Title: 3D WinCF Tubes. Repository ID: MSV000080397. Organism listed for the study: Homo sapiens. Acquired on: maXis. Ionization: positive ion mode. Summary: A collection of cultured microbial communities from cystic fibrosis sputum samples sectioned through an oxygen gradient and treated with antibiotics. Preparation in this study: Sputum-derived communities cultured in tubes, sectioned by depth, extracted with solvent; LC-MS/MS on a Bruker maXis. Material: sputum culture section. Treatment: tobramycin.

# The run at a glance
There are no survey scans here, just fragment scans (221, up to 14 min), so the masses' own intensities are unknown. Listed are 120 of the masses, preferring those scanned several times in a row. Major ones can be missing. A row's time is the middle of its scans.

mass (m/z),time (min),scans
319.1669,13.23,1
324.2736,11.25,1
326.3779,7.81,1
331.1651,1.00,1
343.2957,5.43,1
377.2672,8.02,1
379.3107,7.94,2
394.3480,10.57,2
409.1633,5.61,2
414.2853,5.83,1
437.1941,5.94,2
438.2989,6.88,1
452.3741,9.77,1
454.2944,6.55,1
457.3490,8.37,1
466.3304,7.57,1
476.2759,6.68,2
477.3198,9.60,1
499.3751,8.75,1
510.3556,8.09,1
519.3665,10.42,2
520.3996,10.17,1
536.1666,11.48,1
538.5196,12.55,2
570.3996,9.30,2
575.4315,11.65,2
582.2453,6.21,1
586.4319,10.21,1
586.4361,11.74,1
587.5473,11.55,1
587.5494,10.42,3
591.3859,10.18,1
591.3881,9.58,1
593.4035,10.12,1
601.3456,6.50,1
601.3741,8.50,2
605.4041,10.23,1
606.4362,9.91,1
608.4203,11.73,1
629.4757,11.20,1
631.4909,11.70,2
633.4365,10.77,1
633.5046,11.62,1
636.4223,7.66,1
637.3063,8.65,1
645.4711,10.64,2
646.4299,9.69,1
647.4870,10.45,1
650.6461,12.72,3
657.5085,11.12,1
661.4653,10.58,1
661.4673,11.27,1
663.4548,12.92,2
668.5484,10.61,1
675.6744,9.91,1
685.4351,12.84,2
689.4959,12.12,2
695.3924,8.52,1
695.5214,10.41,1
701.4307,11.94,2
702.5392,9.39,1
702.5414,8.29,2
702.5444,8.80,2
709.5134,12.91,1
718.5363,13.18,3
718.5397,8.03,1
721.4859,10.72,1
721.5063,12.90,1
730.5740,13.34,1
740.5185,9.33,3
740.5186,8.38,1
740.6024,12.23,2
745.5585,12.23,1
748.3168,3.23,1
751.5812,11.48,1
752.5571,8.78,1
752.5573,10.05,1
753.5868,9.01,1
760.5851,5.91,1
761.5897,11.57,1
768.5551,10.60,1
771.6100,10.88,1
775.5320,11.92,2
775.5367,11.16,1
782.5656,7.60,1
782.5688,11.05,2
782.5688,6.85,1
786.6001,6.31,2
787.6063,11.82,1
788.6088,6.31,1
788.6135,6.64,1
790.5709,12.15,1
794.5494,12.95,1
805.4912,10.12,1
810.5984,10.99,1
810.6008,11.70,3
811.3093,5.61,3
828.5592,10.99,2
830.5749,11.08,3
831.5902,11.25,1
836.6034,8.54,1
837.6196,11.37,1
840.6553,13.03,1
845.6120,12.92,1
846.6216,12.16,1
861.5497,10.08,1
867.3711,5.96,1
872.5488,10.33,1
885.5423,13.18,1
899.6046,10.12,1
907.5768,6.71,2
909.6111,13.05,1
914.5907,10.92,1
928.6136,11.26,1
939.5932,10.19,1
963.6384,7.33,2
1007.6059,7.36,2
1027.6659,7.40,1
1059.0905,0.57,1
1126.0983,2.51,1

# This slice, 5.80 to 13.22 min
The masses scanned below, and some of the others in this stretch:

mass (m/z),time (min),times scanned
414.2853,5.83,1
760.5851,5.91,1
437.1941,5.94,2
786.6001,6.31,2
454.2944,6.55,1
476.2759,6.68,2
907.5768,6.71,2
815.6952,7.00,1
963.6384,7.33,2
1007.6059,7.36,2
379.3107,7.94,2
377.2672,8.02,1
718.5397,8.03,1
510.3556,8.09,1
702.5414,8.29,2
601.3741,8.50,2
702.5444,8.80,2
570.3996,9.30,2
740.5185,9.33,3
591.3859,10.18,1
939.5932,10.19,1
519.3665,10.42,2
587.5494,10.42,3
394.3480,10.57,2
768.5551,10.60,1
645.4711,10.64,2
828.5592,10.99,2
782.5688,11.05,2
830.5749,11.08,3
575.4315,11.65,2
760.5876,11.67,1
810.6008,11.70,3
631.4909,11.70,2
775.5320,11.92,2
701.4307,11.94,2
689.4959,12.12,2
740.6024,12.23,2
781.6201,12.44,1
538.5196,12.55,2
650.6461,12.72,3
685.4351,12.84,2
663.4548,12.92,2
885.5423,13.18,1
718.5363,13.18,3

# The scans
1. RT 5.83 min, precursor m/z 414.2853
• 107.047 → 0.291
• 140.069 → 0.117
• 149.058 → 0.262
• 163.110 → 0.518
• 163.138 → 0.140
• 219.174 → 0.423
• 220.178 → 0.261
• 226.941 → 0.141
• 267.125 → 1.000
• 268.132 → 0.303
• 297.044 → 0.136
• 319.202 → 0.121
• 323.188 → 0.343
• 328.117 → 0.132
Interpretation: Best ion formula, uncertain: C22H40NO6+. Some main peaks are unassigned, so the spectrum may be mixed.

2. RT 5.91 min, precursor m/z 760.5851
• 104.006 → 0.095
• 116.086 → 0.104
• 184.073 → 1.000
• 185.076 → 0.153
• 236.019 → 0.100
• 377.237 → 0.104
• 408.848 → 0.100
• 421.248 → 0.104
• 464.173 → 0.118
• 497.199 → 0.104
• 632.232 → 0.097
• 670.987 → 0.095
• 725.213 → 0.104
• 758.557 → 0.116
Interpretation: Lipid: PC 34:1 (C42H82NO8P, [M+H]+).

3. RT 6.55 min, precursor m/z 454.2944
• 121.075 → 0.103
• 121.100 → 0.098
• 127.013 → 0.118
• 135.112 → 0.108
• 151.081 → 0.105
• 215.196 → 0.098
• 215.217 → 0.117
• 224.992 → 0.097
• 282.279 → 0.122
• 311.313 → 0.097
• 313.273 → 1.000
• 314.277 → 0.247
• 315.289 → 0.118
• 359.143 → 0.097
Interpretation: Fragments are those of a lysophosphatidylethanolamine. Mass fits LPE 16:0, C21H44NO7P, as [M+H]+.
Peaks: m/z 315.289 C19H39O3+; m/z 313.273 C19H37O3+; m/z 282.279 C18H36NO+; m/z 121.100 C9H13+

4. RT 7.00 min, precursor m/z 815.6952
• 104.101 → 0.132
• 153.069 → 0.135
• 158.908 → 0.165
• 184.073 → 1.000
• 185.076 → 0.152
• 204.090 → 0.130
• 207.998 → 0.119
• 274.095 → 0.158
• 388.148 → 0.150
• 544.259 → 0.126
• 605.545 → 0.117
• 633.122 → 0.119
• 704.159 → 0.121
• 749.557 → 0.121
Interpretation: [M+H]+ of SM 42:1;O2, C47H95N2O6P (rule-based lipid annotation).
Peaks: m/z 153.069 C12H9+

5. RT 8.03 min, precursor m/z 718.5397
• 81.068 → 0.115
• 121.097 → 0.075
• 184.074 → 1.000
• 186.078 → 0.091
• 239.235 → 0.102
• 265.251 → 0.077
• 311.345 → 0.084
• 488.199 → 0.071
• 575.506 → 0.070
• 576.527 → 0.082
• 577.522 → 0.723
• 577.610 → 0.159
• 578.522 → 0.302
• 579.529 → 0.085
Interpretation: Composition C39H77NO8P+; not identified further. Estimated probability 0.98. Likely class: Glycerophospholipids.
Peaks: m/z 578.522 C33H73NO4P+; m/z 577.522 C37H69O4+; m/z 575.506 C37H67O4+; m/z 265.251 C18H33O+; m/z 239.235 C16H31O+

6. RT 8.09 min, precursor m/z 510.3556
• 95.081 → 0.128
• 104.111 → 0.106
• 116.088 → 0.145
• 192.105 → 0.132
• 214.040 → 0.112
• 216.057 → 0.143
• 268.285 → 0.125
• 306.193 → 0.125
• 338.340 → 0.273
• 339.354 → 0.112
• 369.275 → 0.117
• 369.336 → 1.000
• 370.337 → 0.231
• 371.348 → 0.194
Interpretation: Lipid: LPE 20:0 (C25H52NO7P, [M+H]+).
Peaks: m/z 371.348 C23H47O3+; m/z 369.336 C23H45O3+; m/z 369.275 C18H42O5P+; m/z 338.340 C22H44NO+

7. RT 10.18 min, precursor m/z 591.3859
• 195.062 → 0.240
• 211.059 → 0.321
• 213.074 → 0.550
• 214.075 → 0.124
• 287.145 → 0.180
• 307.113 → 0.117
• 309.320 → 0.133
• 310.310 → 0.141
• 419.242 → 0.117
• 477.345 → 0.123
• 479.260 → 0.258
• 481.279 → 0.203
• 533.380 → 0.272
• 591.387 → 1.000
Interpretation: No confident formula. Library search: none.

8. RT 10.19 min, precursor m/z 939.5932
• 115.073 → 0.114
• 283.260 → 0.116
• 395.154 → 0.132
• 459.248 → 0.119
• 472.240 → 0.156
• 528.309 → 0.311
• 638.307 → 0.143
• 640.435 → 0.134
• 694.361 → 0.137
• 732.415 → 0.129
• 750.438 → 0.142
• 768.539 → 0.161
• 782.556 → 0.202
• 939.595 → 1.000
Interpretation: [M+Na]+ of C56H84O10; best candidate, uncertain: CC(C)(C)c1cc(CCC(=O)OCC(CO)(COC(=O)CCc2cc(C(C)(C)C)c(O)c(C(C)(C)C)c2)COC(=O)CCc2cc(C(C)(C)C)c(O)c(C(C)(C)C)c2)cc(C(C)(C)C)c1O. This ion alone may not settle the call. Estimated probability 0.59.
Peaks: m/z 939.595 precursor; m/z 283.260 C18H35O2+

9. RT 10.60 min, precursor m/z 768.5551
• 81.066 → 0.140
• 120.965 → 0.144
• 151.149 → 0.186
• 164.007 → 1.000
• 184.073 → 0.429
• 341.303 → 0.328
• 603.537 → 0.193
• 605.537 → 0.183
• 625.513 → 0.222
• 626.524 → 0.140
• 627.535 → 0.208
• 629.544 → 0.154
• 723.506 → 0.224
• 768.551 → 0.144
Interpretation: Best ion formula, uncertain: C43H79NO8P+. Estimated probability 0.58.
Peaks: m/z 768.551 precursor; m/z 627.535 C41H71O4+; m/z 626.524 C37H73NO4P+; m/z 603.537 C39H71O4+; m/z 341.303 C21H41O3+; m/z 151.149 C11H19+

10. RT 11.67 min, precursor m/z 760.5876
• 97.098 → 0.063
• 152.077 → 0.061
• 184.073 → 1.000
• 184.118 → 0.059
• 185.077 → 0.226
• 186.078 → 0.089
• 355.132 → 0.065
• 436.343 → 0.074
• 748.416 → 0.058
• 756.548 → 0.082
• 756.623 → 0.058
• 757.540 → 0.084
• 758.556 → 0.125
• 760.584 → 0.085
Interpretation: phosphatidylcholine; PC 34:1; C42H82NO8P; [M+H]+. Sum composition; the individual chains are not resolved.
Peaks: m/z 760.584 precursor; m/z 436.343 C26H46NO4+

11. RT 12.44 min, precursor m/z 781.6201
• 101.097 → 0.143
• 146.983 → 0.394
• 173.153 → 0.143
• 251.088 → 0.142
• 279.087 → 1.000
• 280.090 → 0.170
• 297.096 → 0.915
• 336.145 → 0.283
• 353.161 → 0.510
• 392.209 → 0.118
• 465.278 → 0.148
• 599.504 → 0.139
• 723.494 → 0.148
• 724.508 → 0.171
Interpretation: By mass alone: 101.097 C6H13O+. No confident formula. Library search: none.

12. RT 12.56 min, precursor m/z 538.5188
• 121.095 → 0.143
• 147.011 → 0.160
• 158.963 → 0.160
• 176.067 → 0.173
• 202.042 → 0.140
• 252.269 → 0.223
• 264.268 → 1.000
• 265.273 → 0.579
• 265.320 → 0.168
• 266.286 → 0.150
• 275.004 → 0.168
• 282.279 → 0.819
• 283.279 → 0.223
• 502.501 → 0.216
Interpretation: ceramide; Cer 18:1;O2/16:0; C34H67NO3; [M+H]+.
Peaks: m/z 502.501 C34H64NO+; m/z 282.279 C18H36NO+; m/z 264.268 C18H34N+; m/z 252.269 C17H34N+

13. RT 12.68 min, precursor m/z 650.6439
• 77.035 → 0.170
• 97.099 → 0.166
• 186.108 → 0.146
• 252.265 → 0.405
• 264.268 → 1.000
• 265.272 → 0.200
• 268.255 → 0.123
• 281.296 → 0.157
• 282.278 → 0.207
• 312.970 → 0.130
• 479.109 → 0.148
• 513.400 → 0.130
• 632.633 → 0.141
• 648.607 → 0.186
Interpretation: Lipid: Cer 18:1;O2/24:0 (C42H83NO3, [M+H]+).
Peaks: m/z 632.633 C42H82NO2+; m/z 282.278 C18H36NO+; m/z 264.268 C18H34N+; m/z 97.099 C7H13+

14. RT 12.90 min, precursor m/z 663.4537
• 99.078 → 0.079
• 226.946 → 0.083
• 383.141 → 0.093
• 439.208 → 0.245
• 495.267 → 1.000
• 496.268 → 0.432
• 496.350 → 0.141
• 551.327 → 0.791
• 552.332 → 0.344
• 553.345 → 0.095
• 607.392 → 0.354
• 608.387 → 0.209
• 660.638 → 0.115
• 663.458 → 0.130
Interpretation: Tentative: Tris(2,4-di-tert-butylphenyl)phosphate (C42H63O4P, [M+H]+), c1c(C(C)(C)C)ccc(OP(=O)(Oc2ccc(C(C)(C)C)cc2C(C)(C)C)Oc2ccc(C(C)(C)C)cc2C(C)(C)C)c1C(C)(C)C, or a close isomer. Compound class: Organic phosphoric acids and derivatives.
Peaks: m/z 663.458 precursor; m/z 607.392 C38H56O4P+; m/z 551.327 C34H48O4P+; m/z 495.267 C30H40O4P+; m/z 383.141 C22H24O4P+

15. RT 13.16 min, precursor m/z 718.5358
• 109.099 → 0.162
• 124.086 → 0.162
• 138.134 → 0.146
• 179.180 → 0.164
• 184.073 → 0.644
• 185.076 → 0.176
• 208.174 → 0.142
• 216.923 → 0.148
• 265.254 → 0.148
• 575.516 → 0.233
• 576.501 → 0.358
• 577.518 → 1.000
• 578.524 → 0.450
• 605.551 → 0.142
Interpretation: Composition C39H77NO8P+; not identified further. Estimated probability 0.99. Likely class: Glycerophospholipids.
Peaks: m/z 577.518 C37H69O4+; m/z 575.516 C34H72O4P+; m/z 265.254 C18H33O+; m/z 179.180 C13H23+

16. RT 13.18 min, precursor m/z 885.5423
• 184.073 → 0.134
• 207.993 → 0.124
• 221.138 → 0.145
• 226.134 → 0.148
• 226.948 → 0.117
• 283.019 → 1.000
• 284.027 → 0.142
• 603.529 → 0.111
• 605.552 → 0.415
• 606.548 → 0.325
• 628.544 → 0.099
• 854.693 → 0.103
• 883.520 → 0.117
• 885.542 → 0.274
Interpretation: Best ion formula, uncertain: C45H83NaO13P+. Estimated probability 0.58.
Peaks: m/z 885.542 precursor; m/z 605.552 C39H73O4+

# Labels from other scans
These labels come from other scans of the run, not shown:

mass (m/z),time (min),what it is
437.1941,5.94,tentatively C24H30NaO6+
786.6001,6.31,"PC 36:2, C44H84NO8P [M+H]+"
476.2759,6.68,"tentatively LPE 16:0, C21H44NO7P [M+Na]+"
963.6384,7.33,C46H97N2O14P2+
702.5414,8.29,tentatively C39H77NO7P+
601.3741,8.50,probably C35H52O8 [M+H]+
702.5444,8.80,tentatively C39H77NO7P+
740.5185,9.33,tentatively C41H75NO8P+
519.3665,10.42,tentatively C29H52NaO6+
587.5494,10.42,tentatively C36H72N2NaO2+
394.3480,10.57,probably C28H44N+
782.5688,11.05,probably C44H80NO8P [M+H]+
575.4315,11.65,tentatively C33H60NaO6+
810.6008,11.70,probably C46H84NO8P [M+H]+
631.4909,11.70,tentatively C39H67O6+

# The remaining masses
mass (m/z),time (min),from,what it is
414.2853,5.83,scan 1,tentatively C22H40NO6+ (the spectrum may be mixed)
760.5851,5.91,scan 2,"PC 34:1, C42H82NO8P [M+H]+"
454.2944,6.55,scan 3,"LPE 16:0, C21H44NO7P [M+H]+"
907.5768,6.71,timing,probably [2M+H]+ of the molecule that gives 476.2759 (tentatively LPE 16:0)
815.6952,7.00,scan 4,"SM 42:1;O2, C47H95N2O6P [M+H]+"
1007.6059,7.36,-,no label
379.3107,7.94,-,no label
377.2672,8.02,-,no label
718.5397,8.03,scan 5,C39H77NO8P+
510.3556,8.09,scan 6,"LPE 20:0, C25H52NO7P [M+H]+"
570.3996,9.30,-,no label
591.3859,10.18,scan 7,no label
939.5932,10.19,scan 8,"tentatively CC(C)(C)c1cc(CCC(=O)OCC(CO)(COC(=O)CCc2cc(C(C)(C)C)c(O)c(C(C)(C)C)c2)COC(=O)CCc2cc(C(C)(C)C)c(O)c(C(C)(C)C)c2)cc(C(C)(C)C)c1O, C56H84O10 [M+Na]+, usually a lab contaminant"
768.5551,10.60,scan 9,tentatively C43H79NO8P+
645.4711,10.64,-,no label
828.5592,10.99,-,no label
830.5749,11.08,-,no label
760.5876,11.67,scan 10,"PC 34:1, C42H82NO8P [M+H]+"
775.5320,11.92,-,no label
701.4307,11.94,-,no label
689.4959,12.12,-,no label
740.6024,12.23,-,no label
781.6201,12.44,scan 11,no label
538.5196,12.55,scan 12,"Cer 18:1;O2/16:0, C34H67NO3 [M+H]+"
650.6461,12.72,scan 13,"Cer 18:1;O2/24:0, C42H83NO3 [M+H]+"
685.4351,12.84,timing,"probably [M+Na]+ of the molecule that gives 663.4548 (tentatively Tris(2,4-di-tert-butylphenyl)phosphate or an isomer), usually a lab contaminant"
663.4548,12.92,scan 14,"tentatively Tris(2,4-di-tert-butylphenyl)phosphate or an isomer, C42H63O4P [M+H]+, usually a lab contaminant"
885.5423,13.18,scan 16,tentatively C45H83NaO13P+
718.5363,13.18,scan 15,C39H77NO8P+

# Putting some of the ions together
- At 6.68 min, 2 masses probably come from one molecule, tentatively LPE 16:0 (C21H44NO7P): 476.2759 [M+Na]+ and 907.5768 [2M+H]+.
- At 12.92 min, 2 masses probably come from one molecule, tentatively Tris(2,4-di-tert-butylphenyl)phosphate or an isomer (C42H63O4P), usually a lab contaminant: 663.4548 [M+H]+ and 685.4351 [M+Na]+.